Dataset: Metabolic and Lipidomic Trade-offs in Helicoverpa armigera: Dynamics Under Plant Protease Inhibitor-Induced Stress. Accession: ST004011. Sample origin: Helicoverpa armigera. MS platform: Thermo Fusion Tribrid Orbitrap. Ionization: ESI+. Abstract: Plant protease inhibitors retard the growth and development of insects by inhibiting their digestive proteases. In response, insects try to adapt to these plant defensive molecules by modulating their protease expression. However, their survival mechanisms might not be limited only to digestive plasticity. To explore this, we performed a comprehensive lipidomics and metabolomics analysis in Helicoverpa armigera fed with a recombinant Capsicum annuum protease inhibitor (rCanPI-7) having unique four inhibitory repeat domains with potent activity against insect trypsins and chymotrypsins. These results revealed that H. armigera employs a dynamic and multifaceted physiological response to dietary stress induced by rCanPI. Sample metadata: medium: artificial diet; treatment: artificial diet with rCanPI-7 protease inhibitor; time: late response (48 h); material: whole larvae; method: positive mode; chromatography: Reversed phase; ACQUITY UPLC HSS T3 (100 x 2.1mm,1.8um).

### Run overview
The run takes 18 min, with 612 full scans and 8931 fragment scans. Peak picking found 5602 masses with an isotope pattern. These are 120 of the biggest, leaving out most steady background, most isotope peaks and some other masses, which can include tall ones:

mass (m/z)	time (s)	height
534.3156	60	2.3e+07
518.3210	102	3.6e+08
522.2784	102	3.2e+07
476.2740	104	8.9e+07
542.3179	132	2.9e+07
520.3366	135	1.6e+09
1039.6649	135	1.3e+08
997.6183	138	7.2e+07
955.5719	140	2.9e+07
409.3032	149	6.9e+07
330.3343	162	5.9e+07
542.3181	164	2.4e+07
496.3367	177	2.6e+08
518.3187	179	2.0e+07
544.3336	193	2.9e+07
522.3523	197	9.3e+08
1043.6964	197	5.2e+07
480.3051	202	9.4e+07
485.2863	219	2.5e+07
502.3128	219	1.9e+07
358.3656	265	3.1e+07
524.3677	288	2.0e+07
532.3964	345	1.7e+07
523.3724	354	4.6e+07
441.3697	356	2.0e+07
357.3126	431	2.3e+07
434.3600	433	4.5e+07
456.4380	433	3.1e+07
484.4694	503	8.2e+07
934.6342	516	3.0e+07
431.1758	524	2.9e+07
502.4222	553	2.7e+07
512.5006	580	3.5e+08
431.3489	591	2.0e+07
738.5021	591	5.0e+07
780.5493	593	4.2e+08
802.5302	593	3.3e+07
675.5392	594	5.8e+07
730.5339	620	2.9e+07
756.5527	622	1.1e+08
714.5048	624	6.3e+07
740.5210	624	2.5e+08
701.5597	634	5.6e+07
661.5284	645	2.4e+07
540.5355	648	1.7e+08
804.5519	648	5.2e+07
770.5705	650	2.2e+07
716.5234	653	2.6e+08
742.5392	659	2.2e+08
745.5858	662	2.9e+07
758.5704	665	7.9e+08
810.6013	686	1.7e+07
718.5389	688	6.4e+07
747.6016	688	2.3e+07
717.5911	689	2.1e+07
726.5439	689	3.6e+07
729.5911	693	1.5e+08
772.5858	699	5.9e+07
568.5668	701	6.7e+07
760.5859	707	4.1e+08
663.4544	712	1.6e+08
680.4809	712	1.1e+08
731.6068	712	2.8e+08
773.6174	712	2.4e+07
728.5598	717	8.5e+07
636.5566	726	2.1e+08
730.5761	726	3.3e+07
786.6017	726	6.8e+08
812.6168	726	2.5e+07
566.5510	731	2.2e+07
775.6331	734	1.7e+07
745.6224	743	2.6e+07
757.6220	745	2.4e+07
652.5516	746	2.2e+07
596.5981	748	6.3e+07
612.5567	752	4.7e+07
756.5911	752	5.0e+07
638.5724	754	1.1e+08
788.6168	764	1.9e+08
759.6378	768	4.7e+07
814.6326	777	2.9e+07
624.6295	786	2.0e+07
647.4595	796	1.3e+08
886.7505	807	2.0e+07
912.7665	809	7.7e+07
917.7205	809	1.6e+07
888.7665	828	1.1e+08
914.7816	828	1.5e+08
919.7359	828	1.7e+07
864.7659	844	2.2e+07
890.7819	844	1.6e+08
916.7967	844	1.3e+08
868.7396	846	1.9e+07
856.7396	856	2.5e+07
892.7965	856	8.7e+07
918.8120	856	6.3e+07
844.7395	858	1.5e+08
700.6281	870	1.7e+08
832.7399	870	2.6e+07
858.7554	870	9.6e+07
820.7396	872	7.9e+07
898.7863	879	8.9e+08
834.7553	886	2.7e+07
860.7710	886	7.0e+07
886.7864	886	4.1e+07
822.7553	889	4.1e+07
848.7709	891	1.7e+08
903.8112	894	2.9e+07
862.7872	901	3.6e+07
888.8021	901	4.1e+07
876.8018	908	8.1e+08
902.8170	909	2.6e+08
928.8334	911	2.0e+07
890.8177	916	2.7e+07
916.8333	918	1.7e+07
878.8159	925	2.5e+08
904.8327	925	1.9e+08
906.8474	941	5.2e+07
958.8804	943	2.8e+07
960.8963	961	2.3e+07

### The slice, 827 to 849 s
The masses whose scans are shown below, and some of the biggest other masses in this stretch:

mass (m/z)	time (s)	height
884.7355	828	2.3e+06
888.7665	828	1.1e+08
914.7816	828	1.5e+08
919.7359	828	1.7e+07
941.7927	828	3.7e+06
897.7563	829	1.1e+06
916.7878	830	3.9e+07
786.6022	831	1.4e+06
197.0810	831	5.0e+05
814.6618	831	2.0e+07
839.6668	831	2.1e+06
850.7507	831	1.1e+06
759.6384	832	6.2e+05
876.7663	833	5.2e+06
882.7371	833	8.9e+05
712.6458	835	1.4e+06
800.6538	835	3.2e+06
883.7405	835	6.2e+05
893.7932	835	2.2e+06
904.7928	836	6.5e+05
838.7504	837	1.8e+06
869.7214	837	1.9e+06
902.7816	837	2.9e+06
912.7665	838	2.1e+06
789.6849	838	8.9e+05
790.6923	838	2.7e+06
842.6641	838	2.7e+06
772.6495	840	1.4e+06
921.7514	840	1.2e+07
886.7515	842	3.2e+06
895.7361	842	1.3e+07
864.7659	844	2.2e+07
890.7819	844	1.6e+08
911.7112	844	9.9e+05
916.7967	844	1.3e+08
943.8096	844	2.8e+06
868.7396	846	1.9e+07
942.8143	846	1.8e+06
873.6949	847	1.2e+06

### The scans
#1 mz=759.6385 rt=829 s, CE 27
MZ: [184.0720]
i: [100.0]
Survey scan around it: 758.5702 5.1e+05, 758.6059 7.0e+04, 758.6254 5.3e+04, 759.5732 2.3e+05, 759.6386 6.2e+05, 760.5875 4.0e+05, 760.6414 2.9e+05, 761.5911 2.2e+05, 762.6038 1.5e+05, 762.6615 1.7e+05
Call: Lipid SM 38:1;O2 (C43H87N2O6P, [M+H]+); chains and positions are not fixed. Confidence 1.00.
Annotated peaks:
m/z 184.0720 C5H15NO4P+

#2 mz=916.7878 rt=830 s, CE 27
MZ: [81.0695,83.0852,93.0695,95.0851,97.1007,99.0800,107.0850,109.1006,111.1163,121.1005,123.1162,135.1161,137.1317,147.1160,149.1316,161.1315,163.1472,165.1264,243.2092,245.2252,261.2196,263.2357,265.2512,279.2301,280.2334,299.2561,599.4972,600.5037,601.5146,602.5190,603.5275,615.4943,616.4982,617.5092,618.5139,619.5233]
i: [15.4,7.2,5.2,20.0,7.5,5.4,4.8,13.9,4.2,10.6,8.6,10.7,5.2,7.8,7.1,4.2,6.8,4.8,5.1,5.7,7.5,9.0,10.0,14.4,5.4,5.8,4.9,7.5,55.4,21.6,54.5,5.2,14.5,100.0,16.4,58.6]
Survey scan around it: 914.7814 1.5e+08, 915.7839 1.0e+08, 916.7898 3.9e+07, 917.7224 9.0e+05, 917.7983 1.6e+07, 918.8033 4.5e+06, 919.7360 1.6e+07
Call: Tentative composition C57H106NO7+.
Annotated peaks:
m/z 81.0695 C6H9+
m/z 83.0852 C6H11+
m/z 93.0695 C7H9+
m/z 95.0851 C7H11+
m/z 97.1007 C7H13+
m/z 99.0800 C6H11O+
m/z 107.0850 C8H11+
m/z 109.1006 C8H13+
m/z 111.1163 C8H15+
m/z 121.1005 C9H13+
m/z 123.1162 C9H15+
m/z 135.1161 C10H15+
m/z 137.1317 C10H17+
m/z 147.1160 C11H15+
m/z 149.1316 C11H17+
m/z 161.1315 C12H17+
m/z 163.1472 C12H19+
m/z 165.1264 C11H17O+
m/z 243.2092 C18H27+
m/z 245.2252 C18H29+
m/z 261.2196 C18H29O+
m/z 263.2357 C18H31O+
m/z 265.2512 C18H33O+
m/z 279.2301 C18H31O2+
m/z 299.2561 C18H35O3+
m/z 599.4972 C39H67O4+
m/z 601.5146 C39H69O4+
m/z 603.5275 C39H71O4+
m/z 615.4943 C39H67O5+
m/z 617.5092 C39H69O5+
m/z 619.5233 C39H71O5+

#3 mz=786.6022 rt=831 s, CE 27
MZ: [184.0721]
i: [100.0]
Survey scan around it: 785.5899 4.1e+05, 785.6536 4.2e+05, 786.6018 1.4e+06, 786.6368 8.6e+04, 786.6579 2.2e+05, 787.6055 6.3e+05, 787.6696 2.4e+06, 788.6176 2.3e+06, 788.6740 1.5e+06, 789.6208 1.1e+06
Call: The ion is C44H85NO8P+. Confidence 1.00. Class: Glycerophospholipids.
Annotated peaks:
m/z 184.0721 C5H15NO4P+

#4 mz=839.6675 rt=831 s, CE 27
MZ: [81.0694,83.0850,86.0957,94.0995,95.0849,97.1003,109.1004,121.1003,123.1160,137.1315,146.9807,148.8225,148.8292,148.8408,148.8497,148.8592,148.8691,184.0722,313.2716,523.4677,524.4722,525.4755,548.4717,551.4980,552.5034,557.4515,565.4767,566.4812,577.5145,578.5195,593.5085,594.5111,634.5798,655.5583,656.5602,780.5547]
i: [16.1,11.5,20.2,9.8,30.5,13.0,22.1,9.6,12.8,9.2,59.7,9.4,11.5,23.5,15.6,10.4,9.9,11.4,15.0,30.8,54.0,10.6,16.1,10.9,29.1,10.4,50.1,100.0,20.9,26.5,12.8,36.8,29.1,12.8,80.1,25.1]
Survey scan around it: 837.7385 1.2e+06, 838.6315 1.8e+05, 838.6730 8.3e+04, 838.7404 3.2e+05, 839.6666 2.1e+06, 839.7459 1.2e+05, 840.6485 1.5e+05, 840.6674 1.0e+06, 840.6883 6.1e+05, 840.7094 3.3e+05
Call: Small ions: 97.1003 C7H13+, 86.0957 C5H12N+, 83.0850 C6H11+.

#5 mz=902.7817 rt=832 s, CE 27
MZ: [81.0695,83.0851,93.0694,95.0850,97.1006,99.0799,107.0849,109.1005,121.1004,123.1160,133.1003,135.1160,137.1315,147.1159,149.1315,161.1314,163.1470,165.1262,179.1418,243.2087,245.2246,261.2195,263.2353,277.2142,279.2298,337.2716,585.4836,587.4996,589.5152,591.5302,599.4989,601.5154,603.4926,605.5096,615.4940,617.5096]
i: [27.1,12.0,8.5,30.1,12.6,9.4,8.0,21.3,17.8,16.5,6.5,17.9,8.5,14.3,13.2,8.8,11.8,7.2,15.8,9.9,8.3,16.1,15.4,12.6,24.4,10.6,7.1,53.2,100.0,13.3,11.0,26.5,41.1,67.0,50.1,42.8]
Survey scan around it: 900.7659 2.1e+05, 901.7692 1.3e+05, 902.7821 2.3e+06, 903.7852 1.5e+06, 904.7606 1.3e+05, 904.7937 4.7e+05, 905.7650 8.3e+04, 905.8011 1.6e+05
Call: Tentative composition C56H104NO7+.
Annotated peaks:
m/z 81.0695 C6H9+
m/z 83.0851 C6H11+
m/z 93.0694 C7H9+
m/z 95.0850 C7H11+
m/z 97.1006 C7H13+
m/z 99.0799 C6H11O+
m/z 107.0849 C8H11+
m/z 109.1005 C8H13+
m/z 121.1004 C9H13+
m/z 123.1160 C9H15+
m/z 133.1003 C10H13+
m/z 135.1160 C10H15+
m/z 137.1315 C10H17+
m/z 147.1159 C11H15+
m/z 149.1315 C11H17+
m/z 161.1314 C12H17+
m/z 163.1470 C12H19+
m/z 165.1262 C11H17O+
m/z 179.1418 C12H19O+
m/z 243.2087 C18H27+
m/z 245.2246 C18H29+
m/z 261.2195 C18H29O+
m/z 263.2353 C18H31O+
m/z 277.2142 C18H29O2+
m/z 279.2298 C18H31O2+
m/z 337.2716 C21H37O3+
m/z 585.4836 C38H65O4+
m/z 587.4996 C38H67O4+
m/z 589.5152 C38H69O4+
m/z 591.5302 C38H71O4+
m/z 599.4989 C39H67O4+
m/z 601.5154 C39H69O4+
m/z 603.4926 C38H67O5+
m/z 605.5096 C38H69O5+
m/z 615.4940 C39H67O5+
m/z 617.5096 C39H69O5+

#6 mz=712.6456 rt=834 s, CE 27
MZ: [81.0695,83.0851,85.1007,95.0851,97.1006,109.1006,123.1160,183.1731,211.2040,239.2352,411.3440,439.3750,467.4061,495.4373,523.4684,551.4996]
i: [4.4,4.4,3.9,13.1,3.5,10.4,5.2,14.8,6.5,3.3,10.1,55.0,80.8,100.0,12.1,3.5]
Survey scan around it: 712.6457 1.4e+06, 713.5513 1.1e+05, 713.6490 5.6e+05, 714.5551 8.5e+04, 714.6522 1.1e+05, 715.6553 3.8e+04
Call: Lipid: TG 40:0 (C43H82O6, [M+NH4]+). Sum composition; the individual chains are not resolved.
Annotated peaks:
m/z 81.0695 C6H9+
m/z 83.0851 C6H11+
m/z 95.0851 C7H11+
m/z 109.1006 C8H13+
m/z 123.1160 C9H15+
m/z 183.1731 C12H23O+
m/z 211.2040 C14H27O+
m/z 411.3440 C25H47O4+
m/z 439.3750 C27H51O4+
m/z 467.4061 C29H55O4+
m/z 495.4373 C31H59O4+
m/z 523.4684 C33H63O4+ (C10H23NO2 lost)

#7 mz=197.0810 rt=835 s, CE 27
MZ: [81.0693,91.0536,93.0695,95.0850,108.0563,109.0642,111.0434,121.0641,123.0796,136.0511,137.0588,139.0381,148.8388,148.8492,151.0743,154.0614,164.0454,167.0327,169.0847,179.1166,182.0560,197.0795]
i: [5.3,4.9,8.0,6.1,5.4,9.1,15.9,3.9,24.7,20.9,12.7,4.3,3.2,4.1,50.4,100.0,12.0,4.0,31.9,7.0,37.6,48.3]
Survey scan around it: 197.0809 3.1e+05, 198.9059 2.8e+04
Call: The ion is C10H13O4+. May be an in-source fragment. Confidence 1.00.
Annotated peaks:
m/z 81.0693 C6H9+ (C4H4O4 lost)
m/z 91.0536 C7H7+ (C3H6O4 lost)
m/z 93.0695 C7H9+ (C3H4O4 lost)
m/z 95.0850 C7H11+ (C3H2O4 lost)
m/z 109.0642 C7H9O+ (C3H4O3 lost)
m/z 111.0434 C6H7O2+ (C4H6O2 lost)
m/z 123.0796 C8H11O+ (C2H2O3 lost)
m/z 137.0588 C8H9O2+ (C2H4O2 lost)
m/z 139.0381 C7H7O3+ (C3H6O lost)
m/z 151.0743 C9H11O2+ (CH2O2 lost)
m/z 167.0327 C8H7O4+ (C2H6 lost)
m/z 169.0847 C9H13O3+ (CO lost)
m/z 197.0795 C10H13O4+ precursor

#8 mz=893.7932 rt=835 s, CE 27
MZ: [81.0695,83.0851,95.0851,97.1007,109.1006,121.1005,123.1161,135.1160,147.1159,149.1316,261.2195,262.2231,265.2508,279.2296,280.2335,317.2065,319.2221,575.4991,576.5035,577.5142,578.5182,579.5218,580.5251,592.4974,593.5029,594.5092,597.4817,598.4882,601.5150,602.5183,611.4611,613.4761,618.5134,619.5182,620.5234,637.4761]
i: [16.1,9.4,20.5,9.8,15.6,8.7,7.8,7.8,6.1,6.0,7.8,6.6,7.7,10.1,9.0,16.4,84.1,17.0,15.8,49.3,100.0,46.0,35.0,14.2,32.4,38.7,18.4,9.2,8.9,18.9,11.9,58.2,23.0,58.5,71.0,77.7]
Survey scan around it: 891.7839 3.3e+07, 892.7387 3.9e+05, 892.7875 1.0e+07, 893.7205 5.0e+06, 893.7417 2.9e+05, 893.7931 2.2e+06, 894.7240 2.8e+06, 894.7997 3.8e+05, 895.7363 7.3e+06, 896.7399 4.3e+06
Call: Tentative composition C55H106NO7+. The selected precursor is its M+1 isotope peak. Confidence 0.89. The spectrum may be mixed.

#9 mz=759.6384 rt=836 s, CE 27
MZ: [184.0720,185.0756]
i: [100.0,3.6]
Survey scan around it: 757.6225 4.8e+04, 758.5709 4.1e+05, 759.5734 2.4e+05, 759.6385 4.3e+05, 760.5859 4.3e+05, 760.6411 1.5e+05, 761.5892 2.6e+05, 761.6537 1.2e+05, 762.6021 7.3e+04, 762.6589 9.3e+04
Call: Lipid SM 38:1;O2 (C43H87N2O6P, [M+H]+); chains and positions are not fixed. Confidence 1.00.
Annotated peaks:
m/z 184.0720 C5H15NO4P+

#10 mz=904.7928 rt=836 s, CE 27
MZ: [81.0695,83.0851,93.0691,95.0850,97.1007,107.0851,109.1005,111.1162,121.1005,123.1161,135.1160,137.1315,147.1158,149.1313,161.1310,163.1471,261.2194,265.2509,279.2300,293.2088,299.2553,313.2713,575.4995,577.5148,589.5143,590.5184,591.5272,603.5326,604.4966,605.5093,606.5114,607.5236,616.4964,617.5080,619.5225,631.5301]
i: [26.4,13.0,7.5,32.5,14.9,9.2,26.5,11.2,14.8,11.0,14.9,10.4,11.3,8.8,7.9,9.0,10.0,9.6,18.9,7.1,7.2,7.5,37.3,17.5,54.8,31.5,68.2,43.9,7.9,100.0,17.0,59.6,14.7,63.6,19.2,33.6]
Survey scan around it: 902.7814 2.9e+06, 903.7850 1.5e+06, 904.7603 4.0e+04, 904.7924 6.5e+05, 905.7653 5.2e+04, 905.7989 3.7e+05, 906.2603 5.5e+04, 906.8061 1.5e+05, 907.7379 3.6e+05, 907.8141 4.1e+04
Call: Likely formula C56H102O7 ([M+NH4]+, ion C56H106NO7+). Confidence 0.90. Class: Glycerolipids. A better scan would help confirm this.
Annotated peaks:
m/z 81.0695 C6H9+
m/z 83.0851 C6H11+
m/z 93.0691 C7H9+
m/z 95.0850 C7H11+
m/z 97.1007 C7H13+
m/z 107.0851 C8H11+
m/z 109.1005 C8H13+
m/z 111.1162 C8H15+
m/z 121.1005 C9H13+
m/z 123.1161 C9H15+
m/z 135.1160 C10H15+
m/z 137.1315 C10H17+
m/z 147.1158 C11H15+
m/z 149.1313 C11H17+
m/z 161.1310 C12H17+
m/z 163.1471 C12H19+
m/z 261.2194 C18H29O+
m/z 265.2509 C18H33O+
m/z 279.2300 C18H31O2+
m/z 293.2088 C18H29O3+
m/z 299.2553 C18H35O3+
m/z 313.2713 C19H37O3+
m/z 575.4995 C37H67O4+
m/z 577.5148 C37H69O4+
m/z 589.5143 C38H69O4+
m/z 591.5272 C38H71O4+
m/z 603.5326 C39H71O4+
m/z 605.5093 C38H69O5+
m/z 607.5236 C38H71O5+
m/z 617.5080 C39H69O5+
m/z 619.5225 C39H71O5+
m/z 631.5301 C40H71O5+

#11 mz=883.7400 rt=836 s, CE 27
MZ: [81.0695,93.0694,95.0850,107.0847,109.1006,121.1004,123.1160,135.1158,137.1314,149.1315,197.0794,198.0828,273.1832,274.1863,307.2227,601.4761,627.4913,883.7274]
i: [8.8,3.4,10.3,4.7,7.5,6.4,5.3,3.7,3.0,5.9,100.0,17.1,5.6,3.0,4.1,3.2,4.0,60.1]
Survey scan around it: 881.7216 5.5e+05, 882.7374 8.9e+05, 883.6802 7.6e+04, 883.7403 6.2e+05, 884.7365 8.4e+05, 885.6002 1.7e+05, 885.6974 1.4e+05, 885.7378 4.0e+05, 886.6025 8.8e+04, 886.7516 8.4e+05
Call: Small ions: 109.1006 C8H13+, 81.0695 C6H9+.

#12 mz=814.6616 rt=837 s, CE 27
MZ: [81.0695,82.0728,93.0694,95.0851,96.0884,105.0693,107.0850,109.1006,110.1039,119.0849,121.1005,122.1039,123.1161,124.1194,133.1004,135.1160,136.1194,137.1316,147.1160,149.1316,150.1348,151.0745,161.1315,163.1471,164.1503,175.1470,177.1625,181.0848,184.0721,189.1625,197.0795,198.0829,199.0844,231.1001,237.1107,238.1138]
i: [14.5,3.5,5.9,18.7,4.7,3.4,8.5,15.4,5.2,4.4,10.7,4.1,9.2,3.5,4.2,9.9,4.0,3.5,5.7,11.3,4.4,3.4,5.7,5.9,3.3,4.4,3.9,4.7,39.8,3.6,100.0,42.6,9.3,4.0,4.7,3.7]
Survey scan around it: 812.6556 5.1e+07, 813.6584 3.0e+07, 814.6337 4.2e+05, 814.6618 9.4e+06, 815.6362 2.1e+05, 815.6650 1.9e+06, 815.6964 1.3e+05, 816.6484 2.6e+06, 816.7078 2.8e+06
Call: Small ions: 109.1006 C8H13+, 107.0850 C8H11+, 95.0851 C7H11+, 93.0694 C7H9+, 81.0695 C6H9+.

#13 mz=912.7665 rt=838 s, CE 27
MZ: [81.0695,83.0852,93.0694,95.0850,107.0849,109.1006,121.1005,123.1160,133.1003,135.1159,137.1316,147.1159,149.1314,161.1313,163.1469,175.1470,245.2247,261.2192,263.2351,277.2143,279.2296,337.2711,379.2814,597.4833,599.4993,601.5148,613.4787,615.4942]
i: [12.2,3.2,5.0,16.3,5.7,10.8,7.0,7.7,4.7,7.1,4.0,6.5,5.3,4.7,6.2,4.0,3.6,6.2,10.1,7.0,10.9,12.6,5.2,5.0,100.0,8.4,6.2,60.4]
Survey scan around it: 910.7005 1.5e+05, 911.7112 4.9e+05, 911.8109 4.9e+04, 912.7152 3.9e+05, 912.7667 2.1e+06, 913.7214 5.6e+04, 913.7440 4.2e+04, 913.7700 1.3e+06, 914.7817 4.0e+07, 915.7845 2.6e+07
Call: The ion is C55H103NNaO7+. This ion alone may not settle the call. Confidence 0.94.
Annotated peaks:
m/z 81.0695 C6H9+
m/z 93.0694 C7H9+
m/z 95.0850 C7H11+
m/z 107.0849 C8H11+
m/z 109.1006 C8H13+
m/z 121.1005 C9H13+
m/z 123.1160 C9H15+
m/z 133.1003 C10H13+
m/z 135.1159 C10H15+
m/z 137.1316 C10H17+
m/z 147.1159 C11H15+
m/z 149.1314 C11H17+
m/z 161.1313 C12H17+
m/z 163.1469 C12H19+
m/z 175.1470 C13H19+
m/z 597.4833 C37H66NaO4+
m/z 613.4787 C37H66NaO5+

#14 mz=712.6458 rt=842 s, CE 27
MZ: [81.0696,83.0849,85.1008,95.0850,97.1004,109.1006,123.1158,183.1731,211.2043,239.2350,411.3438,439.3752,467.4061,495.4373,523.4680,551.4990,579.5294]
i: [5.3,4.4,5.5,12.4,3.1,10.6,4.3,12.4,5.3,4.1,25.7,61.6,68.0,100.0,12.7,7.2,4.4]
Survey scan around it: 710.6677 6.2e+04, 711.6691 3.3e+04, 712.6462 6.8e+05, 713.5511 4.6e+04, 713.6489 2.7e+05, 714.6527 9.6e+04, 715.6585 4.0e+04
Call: triacylglycerol; TG 40:0; C43H82O6; [M+NH4]+. Sum composition; the individual chains are not resolved.
Annotated peaks:
m/z 81.0696 C6H9+
m/z 83.0849 C6H11+
m/z 85.1008 C6H13+
m/z 95.0850 C7H11+
m/z 109.1006 C8H13+
m/z 123.1158 C9H15+
m/z 183.1731 C12H23O+
m/z 211.2043 C14H27O+
m/z 239.2350 C16H31O+
m/z 411.3438 C25H47O4+
m/z 439.3752 C27H51O4+
m/z 467.4061 C29H55O4+
m/z 495.4373 C31H59O4+
m/z 523.4680 C33H63O4+ (C10H23NO2 lost)
m/z 551.4990 C35H67O4+ (C8H19NO2 lost)
m/z 579.5294 C37H71O4+ (C6H15NO2 lost)

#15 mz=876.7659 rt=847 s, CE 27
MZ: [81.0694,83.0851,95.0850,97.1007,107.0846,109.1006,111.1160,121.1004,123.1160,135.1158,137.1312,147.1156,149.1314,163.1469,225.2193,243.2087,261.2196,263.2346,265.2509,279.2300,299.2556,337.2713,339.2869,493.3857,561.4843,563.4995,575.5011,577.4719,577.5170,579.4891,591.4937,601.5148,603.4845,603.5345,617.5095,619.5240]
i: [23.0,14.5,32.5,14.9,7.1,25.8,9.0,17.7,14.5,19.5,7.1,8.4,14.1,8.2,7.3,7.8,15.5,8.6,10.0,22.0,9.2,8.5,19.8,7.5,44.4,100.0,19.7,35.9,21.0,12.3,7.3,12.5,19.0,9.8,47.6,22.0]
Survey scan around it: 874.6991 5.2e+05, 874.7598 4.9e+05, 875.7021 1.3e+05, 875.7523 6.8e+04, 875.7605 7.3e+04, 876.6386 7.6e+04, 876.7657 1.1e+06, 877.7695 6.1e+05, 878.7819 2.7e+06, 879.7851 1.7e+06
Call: The ion is C54H102NO7+. Confidence 0.93. Class: Glycerolipids.
Annotated peaks:
m/z 81.0694 C6H9+
m/z 83.0851 C6H11+
m/z 95.0850 C7H11+
m/z 97.1007 C7H13+
m/z 107.0846 C8H11+
m/z 109.1006 C8H13+
m/z 111.1160 C8H15+
m/z 121.1004 C9H13+
m/z 123.1160 C9H15+
m/z 135.1158 C10H15+
m/z 137.1312 C10H17+
m/z 147.1156 C11H15+
m/z 149.1314 C11H17+
m/z 163.1469 C12H19+
m/z 225.2193 C15H29O+
m/z 243.2087 C18H27+
m/z 261.2196 C18H29O+
m/z 263.2346 C18H31O+
m/z 265.2509 C18H33O+
m/z 279.2300 C18H31O2+
m/z 299.2556 C18H35O3+
m/z 337.2713 C21H37O3+
m/z 339.2869 C21H39O3+
m/z 493.3857 C30H53O5+
m/z 561.4843 C36H65O4+
m/z 563.4995 C36H67O4+
m/z 575.5011 C37H67O4+
m/z 577.5170 C37H69O4+
m/z 579.4891 C36H67O5+
m/z 591.4937 C37H67O5+
m/z 601.5148 C39H69O4+
m/z 603.5345 C39H71O4+
m/z 617.5095 C39H69O5+
m/z 619.5240 C39H71O5+

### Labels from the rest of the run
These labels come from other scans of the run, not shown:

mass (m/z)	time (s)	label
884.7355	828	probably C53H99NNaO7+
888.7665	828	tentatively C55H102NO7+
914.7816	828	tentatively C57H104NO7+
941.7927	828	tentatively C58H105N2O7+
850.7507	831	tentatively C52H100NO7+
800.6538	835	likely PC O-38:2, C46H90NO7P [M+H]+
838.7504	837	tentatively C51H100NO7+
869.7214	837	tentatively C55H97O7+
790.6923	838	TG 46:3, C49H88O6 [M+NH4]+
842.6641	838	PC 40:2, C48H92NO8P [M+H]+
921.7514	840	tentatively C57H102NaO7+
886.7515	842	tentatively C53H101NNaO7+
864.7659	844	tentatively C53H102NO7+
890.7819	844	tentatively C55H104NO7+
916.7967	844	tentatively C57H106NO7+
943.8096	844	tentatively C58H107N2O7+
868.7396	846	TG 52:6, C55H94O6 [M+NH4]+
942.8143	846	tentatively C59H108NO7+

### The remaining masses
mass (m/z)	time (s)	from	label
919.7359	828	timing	probably [M+Na]+ of the molecule that gives 914.7816 (tentatively C57H100O7)
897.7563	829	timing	probably [M+H]+ of the molecule that gives 914.7816 (tentatively C57H100O7)
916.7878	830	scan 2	tentatively C57H106NO7+
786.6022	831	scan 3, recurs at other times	C44H85NO8P+ (perhaps background, or a peak's tail)
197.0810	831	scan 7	C10H13O4+
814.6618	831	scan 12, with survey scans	probably an isotope peak of 812.6558
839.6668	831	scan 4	unlabelled
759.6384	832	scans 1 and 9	SM 38:1;O2, C43H87N2O6P [M+H]+
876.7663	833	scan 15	C54H102NO7+
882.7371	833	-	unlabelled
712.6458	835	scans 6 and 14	TG 40:0, C43H82O6 [M+NH4]+
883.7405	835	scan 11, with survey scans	probably an isotope peak of 882.7371
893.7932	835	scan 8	perhaps an isotope peak of C55H106NO7+
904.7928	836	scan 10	probably C56H102O7 [M+NH4]+
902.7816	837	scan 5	tentatively C56H104NO7+
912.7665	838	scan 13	probably C55H103NNaO7+
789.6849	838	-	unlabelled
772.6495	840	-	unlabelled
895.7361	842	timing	probably [M+Na]+ of the molecule that gives 890.7819 (tentatively C55H100O7)
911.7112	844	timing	probably [M+K]+ of the molecule that gives 890.7819 (tentatively C55H100O7)
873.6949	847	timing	probably [M+Na]+ of the molecule that gives 868.7396 (TG 52:6)

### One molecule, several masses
- At 828 s, 3 masses probably come from one molecule, C57H100O7: 914.7816 [M+NH4]+, 897.7563 [M+H]+ and 919.7359 [M+Na]+.
- At 844 s, 3 masses probably come from one molecule, C55H100O7: 890.7819 [M+NH4]+, 895.7361 [M+Na]+ and 911.7112 [M+K]+.
- At 846 s, 2 masses probably come from one molecule, TG 52:6 (C55H94O6): 868.7396 [M+NH4]+ and 873.6949 [M+Na]+.